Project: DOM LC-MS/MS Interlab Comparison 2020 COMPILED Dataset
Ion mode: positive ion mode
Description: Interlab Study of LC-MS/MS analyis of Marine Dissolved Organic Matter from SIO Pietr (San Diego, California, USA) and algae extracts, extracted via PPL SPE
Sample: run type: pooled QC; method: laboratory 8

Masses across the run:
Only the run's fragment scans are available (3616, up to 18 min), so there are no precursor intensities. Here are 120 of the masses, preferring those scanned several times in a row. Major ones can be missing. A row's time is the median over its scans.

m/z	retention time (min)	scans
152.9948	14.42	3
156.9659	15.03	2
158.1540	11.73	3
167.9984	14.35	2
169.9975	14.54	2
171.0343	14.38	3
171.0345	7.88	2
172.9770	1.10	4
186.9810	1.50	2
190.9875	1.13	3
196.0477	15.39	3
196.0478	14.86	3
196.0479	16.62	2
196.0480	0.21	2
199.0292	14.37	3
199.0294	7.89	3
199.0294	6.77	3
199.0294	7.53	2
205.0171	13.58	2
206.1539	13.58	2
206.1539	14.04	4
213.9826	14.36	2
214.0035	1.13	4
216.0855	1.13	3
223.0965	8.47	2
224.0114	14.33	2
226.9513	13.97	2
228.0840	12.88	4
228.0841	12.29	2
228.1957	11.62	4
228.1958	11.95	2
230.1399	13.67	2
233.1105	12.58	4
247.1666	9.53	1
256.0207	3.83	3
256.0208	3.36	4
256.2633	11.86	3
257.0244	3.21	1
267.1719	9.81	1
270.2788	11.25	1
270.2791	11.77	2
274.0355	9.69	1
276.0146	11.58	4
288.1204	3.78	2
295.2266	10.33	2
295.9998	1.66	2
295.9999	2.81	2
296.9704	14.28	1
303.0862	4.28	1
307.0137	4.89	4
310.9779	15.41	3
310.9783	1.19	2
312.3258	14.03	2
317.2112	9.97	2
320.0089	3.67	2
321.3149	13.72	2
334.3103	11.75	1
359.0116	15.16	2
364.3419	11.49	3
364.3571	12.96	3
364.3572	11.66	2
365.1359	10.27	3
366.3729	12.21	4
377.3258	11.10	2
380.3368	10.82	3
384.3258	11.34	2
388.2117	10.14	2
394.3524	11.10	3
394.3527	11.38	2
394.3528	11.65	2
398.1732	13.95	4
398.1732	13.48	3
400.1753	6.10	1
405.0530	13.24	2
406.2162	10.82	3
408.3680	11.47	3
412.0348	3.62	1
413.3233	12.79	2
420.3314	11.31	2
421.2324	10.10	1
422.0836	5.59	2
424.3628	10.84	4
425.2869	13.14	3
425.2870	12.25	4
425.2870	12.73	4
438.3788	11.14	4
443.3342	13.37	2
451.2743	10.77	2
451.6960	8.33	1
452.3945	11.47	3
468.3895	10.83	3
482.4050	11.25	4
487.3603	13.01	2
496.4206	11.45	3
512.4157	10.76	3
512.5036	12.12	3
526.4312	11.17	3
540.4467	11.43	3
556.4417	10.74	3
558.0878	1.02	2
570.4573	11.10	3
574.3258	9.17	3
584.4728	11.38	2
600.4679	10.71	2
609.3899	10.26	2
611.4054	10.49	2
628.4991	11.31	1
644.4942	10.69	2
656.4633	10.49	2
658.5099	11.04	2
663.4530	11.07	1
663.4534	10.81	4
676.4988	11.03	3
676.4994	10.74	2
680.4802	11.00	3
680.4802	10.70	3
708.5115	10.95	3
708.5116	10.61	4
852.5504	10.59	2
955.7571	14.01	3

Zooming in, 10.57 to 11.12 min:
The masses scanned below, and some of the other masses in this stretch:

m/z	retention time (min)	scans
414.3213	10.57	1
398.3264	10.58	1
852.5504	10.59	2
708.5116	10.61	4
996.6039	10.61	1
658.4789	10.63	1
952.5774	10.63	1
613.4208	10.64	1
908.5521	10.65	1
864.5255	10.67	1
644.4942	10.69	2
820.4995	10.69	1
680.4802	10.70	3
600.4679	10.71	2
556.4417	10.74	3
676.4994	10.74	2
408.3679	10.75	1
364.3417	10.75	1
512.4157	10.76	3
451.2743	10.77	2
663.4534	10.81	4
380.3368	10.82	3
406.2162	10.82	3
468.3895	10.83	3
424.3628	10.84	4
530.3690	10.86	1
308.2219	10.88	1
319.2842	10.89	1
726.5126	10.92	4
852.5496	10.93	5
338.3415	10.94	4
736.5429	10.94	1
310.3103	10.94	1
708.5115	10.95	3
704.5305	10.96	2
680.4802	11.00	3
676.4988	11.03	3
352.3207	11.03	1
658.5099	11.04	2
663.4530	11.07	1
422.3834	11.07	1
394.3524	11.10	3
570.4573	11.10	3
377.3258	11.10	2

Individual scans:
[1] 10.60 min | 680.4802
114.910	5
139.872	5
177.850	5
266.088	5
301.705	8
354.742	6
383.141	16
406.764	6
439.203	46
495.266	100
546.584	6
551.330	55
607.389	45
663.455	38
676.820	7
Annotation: Likely Tris(2,4-di-tert-butylphenyl)phosphate, CC(C)(C)c1ccc(OP(=O)(Oc2ccc(C(C)(C)C)cc2C(C)(C)C)Oc2ccc(C(C)(C)C)cc2C(C)(C)C)c(C(C)(C)C)c1 (C42H63O4P, [M+NH4]+). Class: Organic phosphoric acids and derivatives.
Peak formulas, by exact mass: 383.141 C22H24O4P+ | 439.203 C26H32O4P+ | 495.266 C30H40O4P+ loss of C12H27N | 551.330 C34H48O4P+ loss of C8H19N | 663.455 C42H64O4P+ loss of NH3
Candidates for C42H63O4P [M+NH4]+, with the chance of each: Tris(2,4-di-tert-butylphenyl)phosphate, CC(C)(C)c1ccc(OP(=O)(Oc2ccc(C(C)(C)C)cc2C(C)(C)C)Oc2ccc(C(C)(C)C)cc2C(C)(C)C)c(C(C)(C)C)c1: 82% | other: 18%

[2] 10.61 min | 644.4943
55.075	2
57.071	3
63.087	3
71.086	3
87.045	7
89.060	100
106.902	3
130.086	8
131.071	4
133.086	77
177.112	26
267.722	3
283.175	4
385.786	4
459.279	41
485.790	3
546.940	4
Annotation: Ion C32H70NO11+, likely [M+NH4]+ of C32H66O11; structure open. Class: Organooxygen compounds.
Peak formulas, by exact mass: 87.045 C4H7O2+ | 89.060 C4H9O2+ | 133.086 C6H13O3+ | 177.112 C8H17O4+ | 283.175 C12H27O7+
Candidates for C32H66O11 [M+NH4]+, with the chance of each: CCCCCCCCCCCCOCCOCCOCCOCCOCCOCCOCCOCCOCCOCCO: 37% | CC(C)CC(C)CC(CC(C)C)OCCOCCOCCOCCOCCOCCOCCOCCOCCOCCO: 6% | CCCCCCCCCCC(C)OCCOCCOCCOCCOCCOCCOCCOCCOCCOCCO (in silico): 4% | other: 53%

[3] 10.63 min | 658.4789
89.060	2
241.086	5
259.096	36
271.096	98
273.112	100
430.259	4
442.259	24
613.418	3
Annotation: Candidate ion formulas, none certain: C38H64N3O6+ 0.29. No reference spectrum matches.

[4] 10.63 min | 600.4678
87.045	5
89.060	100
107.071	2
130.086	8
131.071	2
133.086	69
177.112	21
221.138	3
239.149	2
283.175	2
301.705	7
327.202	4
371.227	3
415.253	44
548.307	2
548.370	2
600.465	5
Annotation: [M+NH4]+ of C30H62O10; probably Polidocanol, CCCCCCCCCCCCOCCOCCOCCOCCOCCOCCOCCOCCOCCO or a near isomer. Class: Organooxygen compounds.
Peak formulas, by exact mass: 87.045 C4H7O2+ | 89.060 C4H9O2+ | 133.086 C6H13O3+ | 177.112 C8H17O4+ | 600.465 precursor

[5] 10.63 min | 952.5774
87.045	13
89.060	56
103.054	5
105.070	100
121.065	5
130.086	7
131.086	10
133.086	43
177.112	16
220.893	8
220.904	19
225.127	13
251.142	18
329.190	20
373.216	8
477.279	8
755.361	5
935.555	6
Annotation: No formula scored well. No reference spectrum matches.

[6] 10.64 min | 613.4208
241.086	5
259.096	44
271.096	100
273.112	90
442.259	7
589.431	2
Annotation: Ion C36H57N2O6+, likely [M+H]+ of C36H56N2O6; structure open. Class: Benzene and substituted derivatives.
Peak formulas, by exact mass: 241.086 C15H13O3+ | 259.096 C15H15O4+ | 271.096 C16H15O4+ | 273.112 C16H17O4+ | 442.259 C26H36NO5+ loss of C10H21NO
Candidates for C36H56N2O6 [M+H]+, with the chance of each: COc1cc(CNC(=O)CCCCCCC(C)C)cc(-c2cc(CNC(=O)CCCCCCC(C)C)cc(OC)c2O)c1O (in silico): 20% | other: 80%

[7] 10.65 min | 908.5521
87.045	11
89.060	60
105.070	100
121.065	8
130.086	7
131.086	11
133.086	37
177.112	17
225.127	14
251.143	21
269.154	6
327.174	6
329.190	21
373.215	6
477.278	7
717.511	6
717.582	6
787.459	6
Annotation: No formula scored well. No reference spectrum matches.

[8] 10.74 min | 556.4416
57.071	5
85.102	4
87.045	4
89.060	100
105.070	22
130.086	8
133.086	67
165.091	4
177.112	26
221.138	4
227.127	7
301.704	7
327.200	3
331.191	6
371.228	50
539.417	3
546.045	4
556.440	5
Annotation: [M+NH4]+ of C28H58O9; probably Octaethylene glycol monododecyl ether, CCCCCCCCCCCCOCCOCCOCCOCCOCCOCCOCCOCCO or a near isomer. Class: Organooxygen compounds.
Peak formulas, by exact mass: 57.071 C4H9+ | 87.045 C4H7O2+ | 89.060 C4H9O2+ | 105.070 C8H9+ | 133.086 C6H13O3+ | 177.112 C8H17O4+ | 227.127 C12H19O4+ | 371.228 C16H35O9+ loss of C12H27N | 556.440 precursor

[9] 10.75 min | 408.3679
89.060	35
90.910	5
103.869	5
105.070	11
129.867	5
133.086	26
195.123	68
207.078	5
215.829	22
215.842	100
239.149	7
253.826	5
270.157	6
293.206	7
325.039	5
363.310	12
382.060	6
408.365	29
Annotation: Composition C22H50NO5+; not identified further. Class: Organooxygen compounds. This scan alone may not settle the call.
Peak formulas, by exact mass: 105.070 C8H9+ | 195.123 C8H19O5+ | 408.365 precursor

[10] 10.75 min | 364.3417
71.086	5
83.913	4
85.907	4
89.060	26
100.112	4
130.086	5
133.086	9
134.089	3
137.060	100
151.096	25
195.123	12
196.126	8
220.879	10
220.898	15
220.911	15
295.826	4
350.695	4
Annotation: Composition C20H46NO4+; not identified further. This scan alone may not settle the call.

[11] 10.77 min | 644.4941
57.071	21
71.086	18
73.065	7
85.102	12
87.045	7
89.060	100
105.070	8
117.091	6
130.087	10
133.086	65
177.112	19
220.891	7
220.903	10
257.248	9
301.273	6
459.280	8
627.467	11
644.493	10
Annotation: Composition C32H70NO11+; not identified further. Class: Organooxygen compounds.
Peak formulas, by exact mass: 57.071 C4H9+ | 71.086 C5H11+ | 73.065 C4H9O+ | 85.102 C6H13+ | 87.045 C4H7O2+ | 89.060 C4H9O2+ | 105.070 C8H9+ | 117.091 C6H13O2+ | 133.086 C6H13O3+ | 177.112 C8H17O4+ | 257.248 C16H33O2+ | 644.493 precursor

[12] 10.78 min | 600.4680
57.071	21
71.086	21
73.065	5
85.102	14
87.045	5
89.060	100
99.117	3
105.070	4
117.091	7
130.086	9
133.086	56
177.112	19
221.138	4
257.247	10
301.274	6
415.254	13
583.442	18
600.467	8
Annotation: Composition C30H66NO10+; not identified further. Class: Organooxygen compounds.
Peak formulas, by exact mass: 57.071 C4H9+ | 71.086 C5H11+ | 73.065 C4H9O+ | 85.102 C6H13+ | 87.045 C4H7O2+ | 89.060 C4H9O2+ | 117.091 C6H13O2+ | 133.086 C6H13O3+ | 177.112 C8H17O4+ | 221.138 C10H21O5+ | 257.247 C16H33O2+ | 301.274 C18H37O3+ | 415.254 C18H39O10+ loss of C12H27N | 583.442 C30H63O10+ loss of NH3 | 600.467 precursor

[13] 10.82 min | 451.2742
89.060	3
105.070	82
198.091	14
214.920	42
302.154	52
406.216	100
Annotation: Losses from the precursor: C2H7N to 406.216. Candidate ion formulas, none certain: C31H35N2O+ 0.76. The first would be C31H34N2O as [M+H]+. If C31H35N2O+: assigned product ions: 406.216 C29H28NO+, 302.154 C21H20NO+, 198.091 C13H12NO+, 105.070 C8H9+. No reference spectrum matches.

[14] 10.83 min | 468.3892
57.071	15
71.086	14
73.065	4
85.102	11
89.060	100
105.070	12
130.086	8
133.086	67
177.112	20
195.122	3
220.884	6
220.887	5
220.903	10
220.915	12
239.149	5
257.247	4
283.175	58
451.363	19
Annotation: Ion C24H54NO7+, likely [M+NH4]+ of C24H50O7; structure open. Class: Organooxygen compounds.
Peak formulas, by exact mass: 57.071 C4H9+ | 71.086 C5H11+ | 85.102 C6H13+ | 105.070 C8H9+ | 283.175 C12H27O7+ loss of C12H27N | 451.363 C24H51O7+ loss of NH3
Candidates for C24H50O7 [M+NH4]+, with the chance of each: Hexaethylene glycol monododecyl ether, CCCCCCCCCCCCOCCOCCOCCOCCOCCOCCO: 38% | CCCCCCCCCCC(C)OCCOCCOCCOCCOCCOCCO (in silico): 5% | other: 57%

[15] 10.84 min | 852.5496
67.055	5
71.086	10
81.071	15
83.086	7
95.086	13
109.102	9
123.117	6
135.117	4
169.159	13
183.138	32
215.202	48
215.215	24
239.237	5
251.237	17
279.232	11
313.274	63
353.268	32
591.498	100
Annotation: No formula scored well. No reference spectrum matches.

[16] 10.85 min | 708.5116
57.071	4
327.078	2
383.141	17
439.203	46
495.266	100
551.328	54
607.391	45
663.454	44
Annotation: Candidate ion formulas, none certain: C44H71NO4P+ 0.21. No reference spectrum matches.

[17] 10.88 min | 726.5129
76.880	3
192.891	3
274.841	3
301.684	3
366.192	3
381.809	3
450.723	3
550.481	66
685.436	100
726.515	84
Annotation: Composition C38H73NNaO10+; not identified further. This ion alone may not settle the call.

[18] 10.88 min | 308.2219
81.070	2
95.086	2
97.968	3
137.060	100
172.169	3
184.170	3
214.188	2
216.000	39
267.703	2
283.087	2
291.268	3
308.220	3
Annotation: Composition C18H30NO3+; not identified further. This ion alone may not settle the call.
Peak formulas, by exact mass: 137.060 C8H9O2+ loss of C10H21NO | 308.220 precursor

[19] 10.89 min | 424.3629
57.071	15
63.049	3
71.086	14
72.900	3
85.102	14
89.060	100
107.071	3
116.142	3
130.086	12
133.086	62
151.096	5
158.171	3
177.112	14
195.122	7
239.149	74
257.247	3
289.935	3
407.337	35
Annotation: [M+NH4]+ of C22H46O6; probably Laureth-5, CCCCCCCCCCCCOCCOCCOCCOCCOCCO or a near isomer. Class: Organooxygen compounds.
Peak formulas, by exact mass: 57.071 C4H9+ | 71.086 C5H11+ | 85.102 C6H13+ | 151.096 C6H15O4+ | 195.122 C8H19O5+ | 239.149 C10H23O6+ loss of C12H27N | 407.337 C22H47O6+ loss of NH3
Candidates for C22H46O6 [M+NH4]+, with the chance of each: Laureth-5, CCCCCCCCCCCCOCCOCCOCCOCCOCCO: 47% | CCCCCCCCCCC(C)OCCOCCOCCOCCOCCO: 17% | CCCCCCCCCC(CC)OCCOCCOCCOCCOCCO: 9% | CCCCCCCC(CCCC)OCCOCCOCCOCCOCCO: 4% | other: 23%

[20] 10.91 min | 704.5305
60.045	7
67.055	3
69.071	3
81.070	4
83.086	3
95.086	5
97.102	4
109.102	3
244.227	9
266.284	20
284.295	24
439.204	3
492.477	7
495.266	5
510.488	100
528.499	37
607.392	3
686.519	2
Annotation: Tentatively Alpha-Galactouronosylceramide II, CCCCCCCCCCCCCCCC(O)C(COC1OC(C(=O)O)C(O)C(O)C1O)NC(=O)C(O)CCCCCCCCCCCC or a related isomer (C38H73NO10, [M+H]+). Class: Sphingolipids.
Peak formulas, by exact mass: 60.045 C2H6NO+ | 81.070 C6H9+ | 95.086 C7H11+ | 244.227 C14H30NO2+ | 266.284 C18H36N+ | 284.295 C18H38NO+ | 510.488 C32H64NO3+ loss of C6H10O7 | 528.499 C32H66NO4+ loss of C6H8O6

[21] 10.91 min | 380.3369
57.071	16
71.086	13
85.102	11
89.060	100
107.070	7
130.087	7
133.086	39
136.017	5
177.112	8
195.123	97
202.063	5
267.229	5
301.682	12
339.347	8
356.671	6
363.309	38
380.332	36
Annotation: [M+NH4]+ of C20H42O5; probably 3,6,9,12-Tetraoxatetracosan-1-ol, CCCCCCCCCCCCOCCOCCOCCOCCO or a near isomer. Class: Organooxygen compounds.
Peak formulas, by exact mass: 57.071 C4H9+ | 71.086 C5H11+ | 85.102 C6H13+ | 107.070 C4H11O3+ | 195.123 C8H19O5+ loss of C12H27N

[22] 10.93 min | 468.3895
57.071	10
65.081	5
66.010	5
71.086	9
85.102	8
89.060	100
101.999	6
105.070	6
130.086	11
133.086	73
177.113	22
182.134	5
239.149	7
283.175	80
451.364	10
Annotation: Ion C24H54NO7+, likely [M+NH4]+ of C24H50O7; structure open. Class: Organooxygen compounds.
Peak formulas, by exact mass: 57.071 C4H9+ | 71.086 C5H11+ | 85.102 C6H13+ | 105.070 C8H9+ | 239.149 C10H23O6+ | 283.175 C12H27O7+ loss of C12H27N | 451.364 C24H51O7+ loss of NH3
Candidates for C24H50O7 [M+NH4]+, with the chance of each: Hexaethylene glycol monododecyl ether, CCCCCCCCCCCCOCCOCCOCCOCCOCCOCCO: 38% | CCCCCCCCCCC(C)OCCOCCOCCOCCOCCOCCO (in silico): 5% | other: 57%

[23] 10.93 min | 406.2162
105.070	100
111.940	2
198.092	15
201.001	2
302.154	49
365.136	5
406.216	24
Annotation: Ion formula probably C29H28NO+.
Peak formulas, by exact mass: 105.070 C8H9+ | 198.092 C13H12NO+ | 302.154 C21H20NO+ loss of C8H8 | 406.216 precursor

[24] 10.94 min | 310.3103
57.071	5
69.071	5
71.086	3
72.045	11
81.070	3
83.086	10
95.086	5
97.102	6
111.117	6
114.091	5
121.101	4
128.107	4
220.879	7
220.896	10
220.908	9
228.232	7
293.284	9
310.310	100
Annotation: Ion C20H40NO+, likely [M+H]+ of C20H39NO; structure open.
Peak formulas, by exact mass: 57.071 C4H9+ | 69.071 C5H9+ | 71.086 C5H11+ | 72.045 C3H6NO+ | 81.070 C6H9+ | 83.086 C6H11+ | 95.086 C7H11+ | 97.102 C7H13+ | 111.117 C8H15+ loss of C12H25NO | 114.091 C6H12NO+ loss of C14H28 | 121.101 C9H13+ | 128.107 C7H14NO+ loss of C13H26 | 228.232 C14H30NO+ loss of C6H10 | 293.284 C20H37O+ loss of NH3 | 310.310 precursor

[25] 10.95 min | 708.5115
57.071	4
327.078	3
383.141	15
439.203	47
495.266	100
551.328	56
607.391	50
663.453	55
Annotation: Candidate ion formulas, none certain: C44H71NO4P+ 0.18. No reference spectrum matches.

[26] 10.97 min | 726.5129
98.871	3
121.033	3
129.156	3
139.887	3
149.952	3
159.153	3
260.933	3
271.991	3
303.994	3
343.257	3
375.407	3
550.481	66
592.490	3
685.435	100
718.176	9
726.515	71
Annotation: Composition C38H73NNaO10+; not identified further. This ion alone may not settle the call.

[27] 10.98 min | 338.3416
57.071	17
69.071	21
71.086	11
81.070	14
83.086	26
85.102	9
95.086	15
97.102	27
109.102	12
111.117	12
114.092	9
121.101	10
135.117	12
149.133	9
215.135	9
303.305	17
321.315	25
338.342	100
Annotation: Ion C22H44NO+, likely [M+H]+ of C22H43NO; structure open. Class: Fatty Acyls.
Peak formulas, by exact mass: 57.071 C4H9+ | 69.071 C5H9+ | 71.086 C5H11+ | 81.070 C6H9+ | 83.086 C6H11+ | 85.102 C6H13+ | 95.086 C7H11+ | 97.102 C7H13+ | 109.102 C8H13+ | 111.117 C8H15+ | 114.092 C6H12NO+ | 121.101 C9H13+ | 135.117 C10H15+ | 149.133 C11H17+ | 303.305 C22H39+ loss of H2O + NH3 | 321.315 C22H41O+ loss of NH3 | 338.342 precursor

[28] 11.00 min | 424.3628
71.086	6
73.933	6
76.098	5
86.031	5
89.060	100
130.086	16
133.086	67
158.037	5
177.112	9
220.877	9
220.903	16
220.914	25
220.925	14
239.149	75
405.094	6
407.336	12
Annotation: Tentatively Laureth-5, CCCCCCCCCCCCOCCOCCOCCOCCOCCO or a related isomer (C22H46O6, [M+NH4]+). Class: Organooxygen compounds.
Peak formulas, by exact mass: 71.086 C5H11+ | 239.149 C10H23O6+ loss of C12H27N

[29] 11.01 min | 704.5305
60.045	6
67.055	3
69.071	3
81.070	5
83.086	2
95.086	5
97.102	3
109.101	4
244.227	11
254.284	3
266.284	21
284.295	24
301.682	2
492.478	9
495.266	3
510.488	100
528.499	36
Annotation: Tentatively Alpha-Galactouronosylceramide II, CCCCCCCCCCCCCCCC(O)C(COC1OC(C(=O)O)C(O)C(O)C1O)NC(=O)C(O)CCCCCCCCCCCC or a related isomer (C38H73NO10, [M+H]+). Class: Sphingolipids.
Peak formulas, by exact mass: 60.045 C2H6NO+ | 81.070 C6H9+ | 95.086 C7H11+ | 244.227 C14H30NO2+ | 266.284 C18H36N+ | 284.295 C18H38NO+ | 492.478 C32H62NO2+ | 510.488 C32H64NO3+ loss of C6H10O7 | 528.499 C32H66NO4+ loss of C6H8O6

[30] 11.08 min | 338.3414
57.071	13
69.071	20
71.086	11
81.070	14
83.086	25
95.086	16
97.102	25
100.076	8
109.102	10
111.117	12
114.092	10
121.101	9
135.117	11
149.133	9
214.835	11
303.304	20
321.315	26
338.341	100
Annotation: Ion C22H44NO+, likely [M+H]+ of C22H43NO; structure open. Class: Fatty Acyls.
Peak formulas, by exact mass: 57.071 C4H9+ | 69.071 C5H9+ | 71.086 C5H11+ | 81.070 C6H9+ | 83.086 C6H11+ | 95.086 C7H11+ | 97.102 C7H13+ | 100.076 C5H10NO+ | 109.102 C8H13+ | 111.117 C8H15+ | 114.092 C6H12NO+ | 121.101 C9H13+ | 135.117 C10H15+ | 149.133 C11H17+ | 303.304 C22H39+ loss of H2O + NH3 | 321.315 C22H41O+ loss of NH3 | 338.341 precursor

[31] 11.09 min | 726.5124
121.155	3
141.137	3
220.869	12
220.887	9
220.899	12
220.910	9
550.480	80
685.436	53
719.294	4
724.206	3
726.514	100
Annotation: Composition C38H73NNaO10+; not identified further. This ion alone may not settle the call.

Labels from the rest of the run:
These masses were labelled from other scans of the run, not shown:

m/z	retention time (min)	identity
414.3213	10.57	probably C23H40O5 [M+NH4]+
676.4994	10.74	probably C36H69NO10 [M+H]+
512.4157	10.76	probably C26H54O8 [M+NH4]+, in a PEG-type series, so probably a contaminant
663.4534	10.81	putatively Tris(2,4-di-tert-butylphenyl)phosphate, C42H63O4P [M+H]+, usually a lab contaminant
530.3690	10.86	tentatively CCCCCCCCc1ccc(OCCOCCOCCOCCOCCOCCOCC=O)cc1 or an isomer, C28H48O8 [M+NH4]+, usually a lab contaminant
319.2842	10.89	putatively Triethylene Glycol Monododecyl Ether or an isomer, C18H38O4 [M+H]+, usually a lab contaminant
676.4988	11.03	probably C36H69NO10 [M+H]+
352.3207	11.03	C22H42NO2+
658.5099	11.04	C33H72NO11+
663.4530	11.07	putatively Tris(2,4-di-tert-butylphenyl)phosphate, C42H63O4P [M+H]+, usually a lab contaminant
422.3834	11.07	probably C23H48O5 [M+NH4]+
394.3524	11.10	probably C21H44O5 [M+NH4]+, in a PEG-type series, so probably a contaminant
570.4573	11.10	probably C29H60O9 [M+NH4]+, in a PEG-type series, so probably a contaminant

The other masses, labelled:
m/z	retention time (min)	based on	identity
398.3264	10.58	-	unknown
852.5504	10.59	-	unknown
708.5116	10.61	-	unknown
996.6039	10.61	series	likely an ethoxylated polymer, in a series 44.026 Da apart in neutral mass
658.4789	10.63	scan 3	unknown
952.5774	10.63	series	likely an ethoxylated polymer, in a series 44.026 Da apart in neutral mass
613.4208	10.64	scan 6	probably C36H56N2O6 [M+H]+
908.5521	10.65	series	likely an ethoxylated polymer, in a series 44.026 Da apart in neutral mass
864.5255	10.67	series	likely an ethoxylated polymer, in a series 44.026 Da apart in neutral mass
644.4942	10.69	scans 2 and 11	probably C32H66O11 [M+NH4]+, in a PEG-type series, so probably a contaminant
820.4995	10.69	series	likely an ethoxylated polymer, in a series 44.026 Da apart in neutral mass
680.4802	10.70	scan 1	likely Tris(2,4-di-tert-butylphenyl)phosphate, C42H63O4P [M+NH4]+, usually a lab contaminant
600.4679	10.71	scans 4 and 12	likely Polidocanol or an isomer, C30H62O10 [M+NH4]+, usually a lab contaminant
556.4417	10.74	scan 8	likely Octaethylene glycol monododecyl ether or an isomer, C28H58O9 [M+NH4]+, usually a lab contaminant
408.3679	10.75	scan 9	probably C22H50NO5+
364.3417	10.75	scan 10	probably C20H46NO4+
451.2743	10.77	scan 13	unknown
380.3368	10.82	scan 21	likely 3,6,9,12-Tetraoxatetracosan-1-ol or an isomer, C20H42O5 [M+NH4]+, usually a lab contaminant
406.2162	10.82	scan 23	tentatively C29H28NO+
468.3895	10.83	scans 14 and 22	probably C24H50O7 [M+NH4]+, in a PEG-type series, so probably a contaminant
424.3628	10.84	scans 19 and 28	likely Laureth-5 or an isomer, C22H46O6 [M+NH4]+, usually a lab contaminant
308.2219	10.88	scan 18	probably C18H30NO3+
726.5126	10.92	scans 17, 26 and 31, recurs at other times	probably C38H73NNaO10+ (perhaps background, or a peak's tail)
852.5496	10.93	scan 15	unknown
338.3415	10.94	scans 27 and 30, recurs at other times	probably C22H43NO [M+H]+ (perhaps background, or a peak's tail)
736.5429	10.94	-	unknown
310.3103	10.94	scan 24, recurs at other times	probably C20H39NO [M+H]+ (perhaps background, or a peak's tail)
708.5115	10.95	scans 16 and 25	unknown
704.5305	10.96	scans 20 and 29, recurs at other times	tentatively Alpha-Galactouronosylceramide II or an isomer, C38H73NO10 [M+H]+ (perhaps background, or a peak's tail)
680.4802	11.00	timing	probably [M+NH4]+ of the molecule that gives 663.4530 (putatively Tris(2,4-di-tert-butylphenyl)phosphate), usually a lab contaminant
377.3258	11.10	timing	probably [M+H]+ of the molecule that gives 394.3524 (C21H44O5), in a PEG-type series, so probably a contaminant

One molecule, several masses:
- At 11.07 min, 2 masses probably come from one molecule, putatively Tris(2,4-di-tert-butylphenyl)phosphate (C42H63O4P), usually a lab contaminant: 663.4530 [M+H]+ and 680.4802 [M+NH4]+.
- At 11.10 min, 2 masses probably come from one molecule, C21H44O5, in a PEG-type series, so probably a contaminant: 394.3524 [M+NH4]+ and 377.3258 [M+H]+.